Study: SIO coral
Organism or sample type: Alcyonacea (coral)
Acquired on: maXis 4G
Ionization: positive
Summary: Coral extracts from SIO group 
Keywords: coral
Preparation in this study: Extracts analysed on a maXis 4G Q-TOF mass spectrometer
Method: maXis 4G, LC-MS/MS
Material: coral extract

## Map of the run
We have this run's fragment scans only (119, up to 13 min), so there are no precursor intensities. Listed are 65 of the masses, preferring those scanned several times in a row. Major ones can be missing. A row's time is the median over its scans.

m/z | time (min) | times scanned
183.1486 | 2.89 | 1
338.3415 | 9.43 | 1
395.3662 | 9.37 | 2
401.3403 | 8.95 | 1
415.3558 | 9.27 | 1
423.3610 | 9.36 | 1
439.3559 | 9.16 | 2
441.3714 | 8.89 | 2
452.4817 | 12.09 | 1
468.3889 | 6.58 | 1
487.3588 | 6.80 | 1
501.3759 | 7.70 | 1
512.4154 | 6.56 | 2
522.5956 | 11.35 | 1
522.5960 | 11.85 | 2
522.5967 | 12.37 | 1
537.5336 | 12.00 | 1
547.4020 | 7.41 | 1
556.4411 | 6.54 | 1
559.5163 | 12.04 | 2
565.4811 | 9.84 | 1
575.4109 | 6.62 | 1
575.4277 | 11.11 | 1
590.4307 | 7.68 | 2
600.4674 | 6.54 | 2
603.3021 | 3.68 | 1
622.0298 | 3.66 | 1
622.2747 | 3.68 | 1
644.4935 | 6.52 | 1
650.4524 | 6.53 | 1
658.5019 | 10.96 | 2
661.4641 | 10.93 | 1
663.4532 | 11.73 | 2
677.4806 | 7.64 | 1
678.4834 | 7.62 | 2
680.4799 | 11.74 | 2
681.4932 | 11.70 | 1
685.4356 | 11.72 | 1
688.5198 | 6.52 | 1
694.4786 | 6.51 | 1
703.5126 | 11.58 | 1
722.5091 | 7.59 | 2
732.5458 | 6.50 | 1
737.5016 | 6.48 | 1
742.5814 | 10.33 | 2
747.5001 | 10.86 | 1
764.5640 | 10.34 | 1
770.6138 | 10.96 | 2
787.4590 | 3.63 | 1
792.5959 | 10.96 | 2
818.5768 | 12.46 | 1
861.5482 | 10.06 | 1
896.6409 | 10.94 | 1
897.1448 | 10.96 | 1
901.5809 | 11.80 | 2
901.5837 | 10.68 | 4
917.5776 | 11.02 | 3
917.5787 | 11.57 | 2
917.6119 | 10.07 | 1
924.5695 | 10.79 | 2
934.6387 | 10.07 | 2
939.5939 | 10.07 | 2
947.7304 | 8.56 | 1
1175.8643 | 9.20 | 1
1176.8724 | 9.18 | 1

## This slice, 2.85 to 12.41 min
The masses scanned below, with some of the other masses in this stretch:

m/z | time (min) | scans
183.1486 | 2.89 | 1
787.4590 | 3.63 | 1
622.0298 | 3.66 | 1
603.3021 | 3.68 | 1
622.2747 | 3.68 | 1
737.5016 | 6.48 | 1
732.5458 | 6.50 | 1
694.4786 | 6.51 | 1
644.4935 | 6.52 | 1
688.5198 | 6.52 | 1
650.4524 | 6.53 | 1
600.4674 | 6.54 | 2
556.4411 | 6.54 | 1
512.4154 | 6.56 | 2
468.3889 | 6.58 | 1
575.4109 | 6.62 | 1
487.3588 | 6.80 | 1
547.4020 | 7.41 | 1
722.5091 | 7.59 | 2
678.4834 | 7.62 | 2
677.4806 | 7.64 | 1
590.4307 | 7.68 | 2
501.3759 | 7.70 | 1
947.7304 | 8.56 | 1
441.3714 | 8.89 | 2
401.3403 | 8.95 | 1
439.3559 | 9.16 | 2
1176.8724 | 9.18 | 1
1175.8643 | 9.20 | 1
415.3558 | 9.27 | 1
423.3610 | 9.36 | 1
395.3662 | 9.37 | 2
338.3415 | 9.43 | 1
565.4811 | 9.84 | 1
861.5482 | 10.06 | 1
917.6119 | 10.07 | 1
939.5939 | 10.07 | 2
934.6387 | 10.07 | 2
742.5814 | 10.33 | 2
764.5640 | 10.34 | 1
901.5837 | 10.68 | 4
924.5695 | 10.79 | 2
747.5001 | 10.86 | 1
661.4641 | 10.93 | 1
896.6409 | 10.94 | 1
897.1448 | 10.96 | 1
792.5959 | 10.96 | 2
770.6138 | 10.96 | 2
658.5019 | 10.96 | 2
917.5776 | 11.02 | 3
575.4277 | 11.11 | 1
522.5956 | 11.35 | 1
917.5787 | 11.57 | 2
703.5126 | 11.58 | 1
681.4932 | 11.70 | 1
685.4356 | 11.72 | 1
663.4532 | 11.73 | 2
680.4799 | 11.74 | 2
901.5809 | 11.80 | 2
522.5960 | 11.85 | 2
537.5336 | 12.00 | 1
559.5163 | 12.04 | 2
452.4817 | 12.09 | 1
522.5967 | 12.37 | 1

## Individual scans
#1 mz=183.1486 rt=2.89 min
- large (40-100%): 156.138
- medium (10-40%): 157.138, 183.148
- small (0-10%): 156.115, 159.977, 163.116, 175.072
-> Ion C10H19N2O+, likely [M+H]+ of C10H18N2O; structure open. Estimated probability 0.75.
Fragment ions: 183.148 = precursor | 156.138 = C9H18NO+ (loss of HCN)

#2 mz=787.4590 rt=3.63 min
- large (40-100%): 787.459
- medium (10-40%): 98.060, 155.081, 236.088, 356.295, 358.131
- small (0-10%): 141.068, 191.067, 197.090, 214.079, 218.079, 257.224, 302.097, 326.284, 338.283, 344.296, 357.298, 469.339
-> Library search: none. No formula scored well. Low-mass fragments fit 155.081 C7H11N2O2+.

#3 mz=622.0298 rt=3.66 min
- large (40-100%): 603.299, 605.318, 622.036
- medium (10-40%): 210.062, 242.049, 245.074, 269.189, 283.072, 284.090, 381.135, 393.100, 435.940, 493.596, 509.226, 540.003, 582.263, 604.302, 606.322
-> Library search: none. No formula scored well.

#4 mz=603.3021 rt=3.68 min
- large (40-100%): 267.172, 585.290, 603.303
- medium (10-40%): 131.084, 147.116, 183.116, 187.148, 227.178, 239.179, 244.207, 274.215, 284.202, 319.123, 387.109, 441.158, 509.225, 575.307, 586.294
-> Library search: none. No formula scored well. Neutral losses: H2O to 585.290, CO to 575.307. Low-mass fragments fit 147.116 C11H15+, 131.084 C10H11+.

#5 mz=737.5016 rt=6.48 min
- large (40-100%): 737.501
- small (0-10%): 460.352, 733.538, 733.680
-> Tentative composition C36H74NaO13+. This ion alone may not settle the call.

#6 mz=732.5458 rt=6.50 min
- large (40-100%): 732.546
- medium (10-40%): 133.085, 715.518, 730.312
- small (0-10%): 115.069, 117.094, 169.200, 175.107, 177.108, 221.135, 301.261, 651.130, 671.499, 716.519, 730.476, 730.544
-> Tentative composition C36H78NO13+.

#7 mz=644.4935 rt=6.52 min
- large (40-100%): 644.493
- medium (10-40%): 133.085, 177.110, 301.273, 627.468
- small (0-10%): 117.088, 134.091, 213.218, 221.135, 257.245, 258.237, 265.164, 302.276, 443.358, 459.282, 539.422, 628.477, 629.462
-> Tentative composition C32H70NO11+. This spectrum alone may not be enough to confirm it.

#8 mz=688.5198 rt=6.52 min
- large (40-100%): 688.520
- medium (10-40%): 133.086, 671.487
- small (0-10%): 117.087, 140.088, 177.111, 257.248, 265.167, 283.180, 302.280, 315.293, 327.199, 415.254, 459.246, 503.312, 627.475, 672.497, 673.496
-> Composition C34H74NO12+; not identified further.

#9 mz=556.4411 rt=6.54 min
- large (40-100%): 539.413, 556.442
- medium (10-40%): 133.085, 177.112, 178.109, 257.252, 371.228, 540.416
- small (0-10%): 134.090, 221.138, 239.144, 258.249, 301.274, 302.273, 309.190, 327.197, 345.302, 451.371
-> Tentative composition C28H62NO9+. This spectrum alone may not be enough to confirm it. Estimated probability 0.67.
Candidates for C28H58O9 [M+NH4]+, with the chance of each: Octaethylene glycol monododecyl ether, CCCCCCCCCCCCOCCOCCOCCOCCOCCOCCOCCOCCO 0.29 | none of these 0.71
Fragment ions: 556.442 = precursor | 539.413 = C28H59O9+ (loss of NH3) | 301.274 = C18H37O3+ | 221.138 = C10H21O5+ | 177.112 = C8H17O4+ | 133.085 = C6H13O3+

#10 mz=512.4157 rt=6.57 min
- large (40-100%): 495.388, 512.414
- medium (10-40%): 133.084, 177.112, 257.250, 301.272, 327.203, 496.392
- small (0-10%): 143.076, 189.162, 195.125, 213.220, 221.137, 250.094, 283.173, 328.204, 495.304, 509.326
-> [M+NH4]+ of C26H54O8; a weak lead is Dodecylheptaglycol, CCCCCCCCCCCCOCCOCCOCCOCCOCCOCCOCCO or something close to it. This scan alone may not settle the call. Estimated probability 0.54.
Fragment ions: 512.414 = precursor | 495.388 = C26H55O8+ (loss of NH3) | 283.173 = C12H27O7+ | 221.137 = C10H21O5+ | 213.220 = C14H29O+ | 189.162 = C14H21+ | 177.112 = C8H17O4+

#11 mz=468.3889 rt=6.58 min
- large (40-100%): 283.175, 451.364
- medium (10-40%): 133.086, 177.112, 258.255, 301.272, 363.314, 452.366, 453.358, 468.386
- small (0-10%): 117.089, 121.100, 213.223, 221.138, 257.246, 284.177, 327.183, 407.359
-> [M+NH4]+ of C24H50O7; a weak lead is Hexaethylene glycol monododecyl ether, CCCCCCCCCCCCOCCOCCOCCOCCOCCOCCO or something close to it. Estimated probability 0.66.
Fragment ions: 468.386 = precursor | 451.364 = C24H51O7+ (loss of NH3) | 363.314 = C23H41NO2+• | 283.175 = C12H27O7+ | 257.246 = C16H33O2+ | 121.100 = C9H13+

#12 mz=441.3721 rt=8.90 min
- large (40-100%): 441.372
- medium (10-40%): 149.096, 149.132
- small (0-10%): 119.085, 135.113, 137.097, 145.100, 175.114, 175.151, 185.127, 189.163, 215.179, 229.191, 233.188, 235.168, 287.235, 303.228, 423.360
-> Composition C30H49O2+; not identified further.

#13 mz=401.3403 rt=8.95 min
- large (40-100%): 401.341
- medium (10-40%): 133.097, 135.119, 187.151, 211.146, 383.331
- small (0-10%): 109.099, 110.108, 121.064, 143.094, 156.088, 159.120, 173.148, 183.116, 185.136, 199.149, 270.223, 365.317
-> Ion C27H45O2+, likely [M+H]+ of C27H44O2; structure open.

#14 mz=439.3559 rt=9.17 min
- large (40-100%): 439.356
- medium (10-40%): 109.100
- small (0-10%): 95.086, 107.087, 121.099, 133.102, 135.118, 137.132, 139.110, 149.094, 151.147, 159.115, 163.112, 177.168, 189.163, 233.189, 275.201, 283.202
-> Composition C30H47O2+; not identified further.

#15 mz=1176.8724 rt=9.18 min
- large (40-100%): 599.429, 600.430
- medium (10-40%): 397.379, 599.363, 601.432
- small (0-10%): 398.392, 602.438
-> Tentative composition C70H120NaO12+. What was isolated is the M+1 isotope of that ion.

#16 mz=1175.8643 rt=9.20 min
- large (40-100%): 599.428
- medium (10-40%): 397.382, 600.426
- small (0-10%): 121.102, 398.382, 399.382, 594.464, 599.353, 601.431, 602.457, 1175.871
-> Tentative composition C70H120NaO12+. Much of the strong signal is not assigned to this ion.

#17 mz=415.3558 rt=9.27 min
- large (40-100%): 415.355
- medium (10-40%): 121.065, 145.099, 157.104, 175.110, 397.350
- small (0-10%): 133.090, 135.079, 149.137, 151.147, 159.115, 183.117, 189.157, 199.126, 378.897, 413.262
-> Tentative composition C28H47O2+.

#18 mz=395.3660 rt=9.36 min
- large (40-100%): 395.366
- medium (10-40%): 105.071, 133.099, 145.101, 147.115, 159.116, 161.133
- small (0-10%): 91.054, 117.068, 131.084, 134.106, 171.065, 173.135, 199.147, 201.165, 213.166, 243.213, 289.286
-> Tentative composition C29H47+. This scan alone may not settle the call.

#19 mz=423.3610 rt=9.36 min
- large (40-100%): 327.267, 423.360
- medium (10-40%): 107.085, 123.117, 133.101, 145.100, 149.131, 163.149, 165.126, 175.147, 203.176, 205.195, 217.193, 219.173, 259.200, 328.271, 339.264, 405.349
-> Tentative composition C30H47O+.

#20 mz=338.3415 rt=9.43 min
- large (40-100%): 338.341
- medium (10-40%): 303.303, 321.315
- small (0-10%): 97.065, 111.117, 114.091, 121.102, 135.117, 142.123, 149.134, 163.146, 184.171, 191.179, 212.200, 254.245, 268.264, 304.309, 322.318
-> Likely the lipid FA 22:1 amide (C22H43NO, [M+H]+). This scan alone may not settle the call. Estimated probability 0.83.
Fragment ions: 338.341 = precursor | 321.315 = C22H41O+ (loss of NH3) | 303.303 = C22H39+ (loss of H2O + NH3) | 212.200 = C13H26NO+ | 135.117 = C10H15+ | 121.102 = C9H13+ | 114.091 = C6H12NO+ | 111.117 = C8H15+ | 97.065 = C6H9O+

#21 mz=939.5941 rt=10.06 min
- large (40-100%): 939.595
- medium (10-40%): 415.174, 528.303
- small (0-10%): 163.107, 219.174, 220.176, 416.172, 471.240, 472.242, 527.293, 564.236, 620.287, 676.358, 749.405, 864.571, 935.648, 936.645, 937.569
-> [M+Na]+ of C56H84O10; a weak lead is CC(C)(C)c1cc(CCC(=O)OCC(CO)(COC(=O)CCc2cc(C(C)(C)C)c(O)c(C(C)(C)C)c2)COC(=O)CCc2cc(C(C)(C)C)c(O)c(C(C)(C)C)c2)cc(C(C)(C)C)c1O or something close to it. This scan alone may not settle the call. Estimated probability 0.51.
Candidates for C56H84O10 [M+Na]+, with the chance of each: CC(C)(C)c1cc(CCC(=O)OCC(CO)(COC(=O)CCc2cc(C(C)(C)C)c(O)c(C(C)(C)C)c2)COC(=O)CCc2cc(C(C)(C)C)c(O)c(C(C)(C)C)c2)cc(C(C)(C)C)c1O 0.31 | COCC(COC(=O)CCc1cc(C(C)C)c(O)c(C(C)(C)C)c1)(COC(=O)CCc1cc(C(C)(C)C)c(O)c(C(C)(C)C)c1)COC(=O)CCc1cc(C(C)(C)C)c(O)c(C(C)(C)C)c1 0.05 | none of these 0.64
Fragment ions: 939.595 = precursor | 564.236 = C32H36O9+• | 528.303 = C29H45NaO7+• | 415.174 = C23H27O7+ | 219.174 = C15H23O+

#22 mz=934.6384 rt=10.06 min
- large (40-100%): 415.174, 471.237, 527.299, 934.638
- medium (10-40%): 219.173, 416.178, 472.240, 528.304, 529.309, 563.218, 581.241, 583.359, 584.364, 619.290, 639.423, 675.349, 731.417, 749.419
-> Comes out with scan 21, and the two masses fit one molecule, C56H84O10, as [M+Na]+ there and [M+NH4]+ here. [M+NH4]+ of C56H84O10; a weak lead is CC(C)(C)c1cc(CCC(=O)OCC(CO)(COC(=O)CCc2cc(C(C)(C)C)c(O)c(C(C)(C)C)c2)COC(=O)CCc2cc(C(C)(C)C)c(O)c(C(C)(C)C)c2)cc(C(C)(C)C)c1O or something close to it. This ion alone may not settle the call. Estimated probability 0.51.
Fragment ions: 934.638 = precursor | 639.423 = C39H59O7+ | 583.359 = C35H51O7+ | 527.299 = C31H43O7+ | 471.237 = C27H35O7+ | 415.174 = C23H27O7+ | 219.173 = C15H23O+

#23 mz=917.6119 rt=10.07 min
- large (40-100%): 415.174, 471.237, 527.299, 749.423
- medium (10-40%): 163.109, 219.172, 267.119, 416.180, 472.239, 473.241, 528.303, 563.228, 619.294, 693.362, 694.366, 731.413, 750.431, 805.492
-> Appears at about the same time as scan 21, and the two masses fit one molecule, C56H84O10, as [M+Na]+ there and [M+H]+ here. Tentatively CC(C)(C)c1cc(CCC(=O)OCC(CO)(COC(=O)CCc2cc(C(C)(C)C)c(O)c(C(C)(C)C)c2)COC(=O)CCc2cc(C(C)(C)C)c(O)c(C(C)(C)C)c2)cc(C(C)(C)C)c1O (C56H84O10, [M+H]+). Estimated probability 0.65.
Candidates for C56H84O10 [M+H]+, with the chance of each: CC(C)(C)c1cc(CCC(=O)OCC(CO)(COC(=O)CCc2cc(C(C)(C)C)c(O)c(C(C)(C)C)c2)COC(=O)CCc2cc(C(C)(C)C)c(O)c(C(C)(C)C)c2)cc(C(C)(C)C)c1O 0.65 | none of these 0.35
Fragment ions: 750.431 = C44H62O10+• | 749.423 = C44H61O10+ | 731.413 = C44H59O9+ | 694.366 = C40H54O10+• | 693.362 = C40H53O10+ | 563.228 = C32H35O9+ | 527.299 = C31H43O7+ | 471.237 = C27H35O7+ | 415.174 = C23H27O7+

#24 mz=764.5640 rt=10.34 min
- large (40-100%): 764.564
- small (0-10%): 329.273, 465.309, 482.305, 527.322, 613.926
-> Composition C42H79NNaO9+; not identified further. This ion alone may not settle the call.

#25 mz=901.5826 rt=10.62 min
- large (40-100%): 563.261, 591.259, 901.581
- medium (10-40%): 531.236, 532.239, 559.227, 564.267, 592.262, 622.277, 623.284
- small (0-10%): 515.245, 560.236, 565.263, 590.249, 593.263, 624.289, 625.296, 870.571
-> Tentative composition C56H77N4O6+. This scan alone may not settle the call. Estimated probability 0.73.
Candidates for C56H76N4O6 [M+H]+, with the chance of each: C=CC1=C(C)C2=NC1=CC1=NC(=CC3=C(C)C4=C(O)C(OC)(C(=O)OC)C(=C5NC(=C2)C(C)C5CCC(=O)OCC=C(C)CCCC(C)CCCC(C)CCCC(C)C)C4=N3)C(CC)=C1C 0.12 | none of these 0.88
Fragment ions: 901.581 = precursor | 623.284 = C36H39N4O6+ | 622.277 = C36H38N4O6+• | 591.259 = C35H35N4O5+ | 590.249 = C37H36NO6+ | 563.261 = C34H35N4O4+ | 531.236 = C33H31N4O3+ | 515.245 = C33H31N4O2+

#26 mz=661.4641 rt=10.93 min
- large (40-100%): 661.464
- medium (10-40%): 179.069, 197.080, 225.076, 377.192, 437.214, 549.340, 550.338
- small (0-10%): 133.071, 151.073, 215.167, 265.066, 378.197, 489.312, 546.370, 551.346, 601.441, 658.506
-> Ion C37H66NaO8+, likely [M+Na]+ of C37H66O8; structure open. This scan alone may not settle the call. Estimated probability 0.81.
Fragment ions: 661.464 = precursor | 601.441 = C35H62NaO6+ (loss of C2H4O2) | 549.340 = C29H50NaO8+ | 437.214 = C21H34NaO8+ | 377.192 = C19H30NaO6+ | 225.076 = C11H13O5+ | 197.080 = C10H13O4+ | 179.069 = C10H11O3+ | 151.073 = C7H12NaO2+

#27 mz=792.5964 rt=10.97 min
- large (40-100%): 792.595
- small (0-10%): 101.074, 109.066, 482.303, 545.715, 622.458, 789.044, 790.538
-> Tentative composition C44H83NNaO9+. This scan alone may not settle the call.

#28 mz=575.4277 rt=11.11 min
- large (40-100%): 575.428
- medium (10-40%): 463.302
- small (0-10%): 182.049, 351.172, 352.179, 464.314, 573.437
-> Tentative composition C33H60NaO6+. This scan alone may not settle the call.

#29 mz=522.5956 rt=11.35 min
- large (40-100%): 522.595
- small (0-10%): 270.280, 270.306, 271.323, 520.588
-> Tentative composition C36H76N+.

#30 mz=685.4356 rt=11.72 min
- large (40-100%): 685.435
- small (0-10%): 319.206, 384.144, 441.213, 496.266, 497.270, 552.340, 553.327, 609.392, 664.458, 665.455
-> Tentative composition C42H63NaO4P+. This ion alone may not settle the call.

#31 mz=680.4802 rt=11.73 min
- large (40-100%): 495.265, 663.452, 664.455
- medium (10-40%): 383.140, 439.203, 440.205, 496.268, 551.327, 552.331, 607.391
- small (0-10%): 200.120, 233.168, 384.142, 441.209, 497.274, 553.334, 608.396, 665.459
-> Likely Tris(2,4-di-tert-butylphenyl)phosphate, CC(C)(C)c1ccc(OP(=O)(Oc2ccc(C(C)(C)C)cc2C(C)(C)C)Oc2ccc(C(C)(C)C)cc2C(C)(C)C)c(C(C)(C)C)c1 (C42H63O4P, [M+NH4]+). Estimated probability 0.78.
Candidates for C42H63O4P [M+NH4]+, with the chance of each: Tris(2,4-di-tert-butylphenyl)phosphate, CC(C)(C)c1ccc(OP(=O)(Oc2ccc(C(C)(C)C)cc2C(C)(C)C)Oc2ccc(C(C)(C)C)cc2C(C)(C)C)c(C(C)(C)C)c1 0.78 | none of these 0.22
Fragment ions: 663.452 = C42H64O4P+ (loss of NH3) | 607.391 = C38H56O4P+ (loss of C4H11N) | 551.327 = C34H48O4P+ | 495.265 = C30H40O4P+ | 439.203 = C26H32O4P+ | 383.140 = C22H24O4P+

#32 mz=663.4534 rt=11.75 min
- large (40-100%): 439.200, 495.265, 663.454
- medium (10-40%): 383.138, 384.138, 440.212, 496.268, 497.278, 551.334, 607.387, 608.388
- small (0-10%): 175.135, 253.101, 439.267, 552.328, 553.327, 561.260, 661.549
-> Appears at about the same time as scan 31, and together they fit one molecule, C42H63O4P, as [M+NH4]+ there and [M+H]+ here. Likely Tris(2,4-di-tert-butylphenyl)phosphate, CC(C)(C)c1ccc(OP(=O)(Oc2ccc(C(C)(C)C)cc2C(C)(C)C)Oc2ccc(C(C)(C)C)cc2C(C)(C)C)c(C(C)(C)C)c1 (C42H63O4P, [M+H]+). Estimated probability 0.79.
Candidates for C42H63O4P [M+H]+, with the chance of each: Tris(2,4-di-tert-butylphenyl)phosphate, CC(C)(C)c1ccc(OP(=O)(Oc2ccc(C(C)(C)C)cc2C(C)(C)C)Oc2ccc(C(C)(C)C)cc2C(C)(C)C)c(C(C)(C)C)c1 0.79 | none of these 0.21
Fragment ions: 663.454 = precursor | 607.387 = C38H56O4P+ (loss of C4H8) | 497.278 = C30H42O4P+ | 495.265 = C30H40O4P+ | 440.212 = C26H33O4P+• | 439.200 = C26H32O4P+ | 383.138 = C22H24O4P+ | 253.101 = C20H13+

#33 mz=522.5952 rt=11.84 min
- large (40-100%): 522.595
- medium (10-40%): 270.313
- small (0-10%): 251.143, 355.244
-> Composition C36H76N+; not identified further.

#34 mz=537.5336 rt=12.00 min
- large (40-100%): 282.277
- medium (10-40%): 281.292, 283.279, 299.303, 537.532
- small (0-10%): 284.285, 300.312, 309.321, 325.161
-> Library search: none. Formula candidates: C34H69N2O2+ 0.19.

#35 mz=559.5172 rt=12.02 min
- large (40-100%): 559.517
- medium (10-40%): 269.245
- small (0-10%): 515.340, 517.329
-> Composition C34H68N2NaO2+; not identified further. This ion alone may not settle the call.

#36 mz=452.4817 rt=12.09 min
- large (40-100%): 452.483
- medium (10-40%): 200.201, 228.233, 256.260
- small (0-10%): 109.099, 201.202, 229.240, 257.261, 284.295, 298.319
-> Composition C30H62NO+; not identified further. This scan alone may not settle the call.

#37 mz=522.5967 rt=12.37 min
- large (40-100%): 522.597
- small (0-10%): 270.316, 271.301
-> Composition C36H76N+; not identified further. This scan alone may not settle the call. Estimated probability 0.95.
Fragment ions: 522.597 = precursor | 270.316 = C18H40N+

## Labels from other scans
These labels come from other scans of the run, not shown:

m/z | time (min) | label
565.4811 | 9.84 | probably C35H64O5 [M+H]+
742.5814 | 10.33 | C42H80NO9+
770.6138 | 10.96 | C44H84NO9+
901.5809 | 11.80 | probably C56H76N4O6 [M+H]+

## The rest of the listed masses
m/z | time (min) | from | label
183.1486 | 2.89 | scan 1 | probably C10H18N2O [M+H]+
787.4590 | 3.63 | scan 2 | unknown
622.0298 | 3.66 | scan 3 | unknown
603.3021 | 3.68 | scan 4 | unknown
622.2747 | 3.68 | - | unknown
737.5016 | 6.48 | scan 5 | tentatively C36H74NaO13+
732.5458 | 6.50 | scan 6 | tentatively C36H78NO13+, in a PEG-type series, so probably a contaminant
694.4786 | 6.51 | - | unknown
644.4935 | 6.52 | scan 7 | tentatively C32H70NO11+, in a PEG-type series, so probably a contaminant
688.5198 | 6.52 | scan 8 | probably C34H74NO12+, in a PEG-type series, so probably a contaminant
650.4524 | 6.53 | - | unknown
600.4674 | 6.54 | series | probably an ethoxylated polymer, in a series 44.026 Da apart in neutral mass
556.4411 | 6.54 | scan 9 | tentatively C28H62NO9+, in a PEG-type series, so probably a contaminant
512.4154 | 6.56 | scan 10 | tentatively Dodecylheptaglycol or an isomer, C26H54O8 [M+NH4]+, usually a lab contaminant
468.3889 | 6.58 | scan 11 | tentatively Hexaethylene glycol monododecyl ether or an isomer, C24H50O7 [M+NH4]+, usually a lab contaminant
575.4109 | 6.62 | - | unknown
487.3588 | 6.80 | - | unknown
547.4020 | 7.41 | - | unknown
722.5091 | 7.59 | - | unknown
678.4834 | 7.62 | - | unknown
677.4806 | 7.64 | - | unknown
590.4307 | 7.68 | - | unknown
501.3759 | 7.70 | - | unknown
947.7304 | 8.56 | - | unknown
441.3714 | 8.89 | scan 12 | probably C30H49O2+
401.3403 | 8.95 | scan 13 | probably C27H44O2 [M+H]+
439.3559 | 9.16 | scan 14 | probably C30H47O2+
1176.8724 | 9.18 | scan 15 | perhaps an isotope peak of C70H120NaO12+
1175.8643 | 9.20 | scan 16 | tentatively C70H120NaO12+ (the spectrum may be mixed)
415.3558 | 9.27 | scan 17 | tentatively C28H47O2+
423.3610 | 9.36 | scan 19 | tentatively C30H47O+
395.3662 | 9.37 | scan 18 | tentatively C29H47+
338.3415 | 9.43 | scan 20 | likely FA 22:1 amide, C22H43NO [M+H]+, usually a lab contaminant
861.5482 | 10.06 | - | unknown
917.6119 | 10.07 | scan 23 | tentatively CC(C)(C)c1cc(CCC(=O)OCC(CO)(COC(=O)CCc2cc(C(C)(C)C)c(O)c(C(C)(C)C)c2)COC(=O)CCc2cc(C(C)(C)C)c(O)c(C(C)(C)C)c2)cc(C(C)(C)C)c1O, C56H84O10 [M+H]+, usually a lab contaminant
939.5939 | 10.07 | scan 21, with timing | probably [M+Na]+ of the molecule that gives 917.6119 (C56H84O10), usually a lab contaminant
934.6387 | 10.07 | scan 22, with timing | probably [M+NH4]+ of the molecule that gives 917.6119 (C56H84O10), usually a lab contaminant
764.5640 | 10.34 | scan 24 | probably C42H79NNaO9+
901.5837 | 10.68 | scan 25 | tentatively C56H77N4O6+
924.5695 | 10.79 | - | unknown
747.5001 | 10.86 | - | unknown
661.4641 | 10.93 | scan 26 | probably C37H66O8 [M+Na]+
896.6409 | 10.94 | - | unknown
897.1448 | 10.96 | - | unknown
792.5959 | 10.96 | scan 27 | tentatively C44H83NNaO9+
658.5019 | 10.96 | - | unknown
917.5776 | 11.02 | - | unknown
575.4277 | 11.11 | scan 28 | tentatively C33H60NaO6+
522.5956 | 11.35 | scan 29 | tentatively C36H76N+
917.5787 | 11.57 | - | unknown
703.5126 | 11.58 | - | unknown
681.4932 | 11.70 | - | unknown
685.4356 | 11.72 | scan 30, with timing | probably [M+Na]+ of the molecule that gives 663.4532 (likely Tris(2,4-di-tert-butylphenyl)phosphate), usually a lab contaminant
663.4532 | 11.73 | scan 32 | likely Tris(2,4-di-tert-butylphenyl)phosphate, C42H63O4P [M+H]+, usually a lab contaminant
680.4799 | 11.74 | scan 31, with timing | probably [M+NH4]+ of the molecule that gives 663.4532 (likely Tris(2,4-di-tert-butylphenyl)phosphate), usually a lab contaminant
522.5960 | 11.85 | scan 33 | probably C36H76N+
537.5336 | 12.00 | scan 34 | unknown
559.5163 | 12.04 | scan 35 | probably C34H68N2NaO2+
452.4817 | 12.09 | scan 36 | probably C30H62NO+
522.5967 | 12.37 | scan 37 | probably C36H76N+

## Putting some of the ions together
- At 10.07 min, 3 masses probably come from one molecule, tentatively CC(C)(C)c1cc(CCC(=O)OCC(CO)(COC(=O)CCc2cc(C(C)(C)C)c(O)c(C(C)(C)C)c2)COC(=O)CCc2cc(C(C)(C)C)c(O)c(C(C)(C)C)c2)cc(C(C)(C)C)c1O (C56H84O10), usually a lab contaminant: 917.6119 [M+H]+, 939.5939 [M+Na]+ and 934.6387 [M+NH4]+.
- At 11.73 min, 3 masses probably come from one molecule, likely Tris(2,4-di-tert-butylphenyl)phosphate (C42H63O4P), usually a lab contaminant: 663.4532 [M+H]+, 685.4356 [M+Na]+ and 680.4799 [M+NH4]+.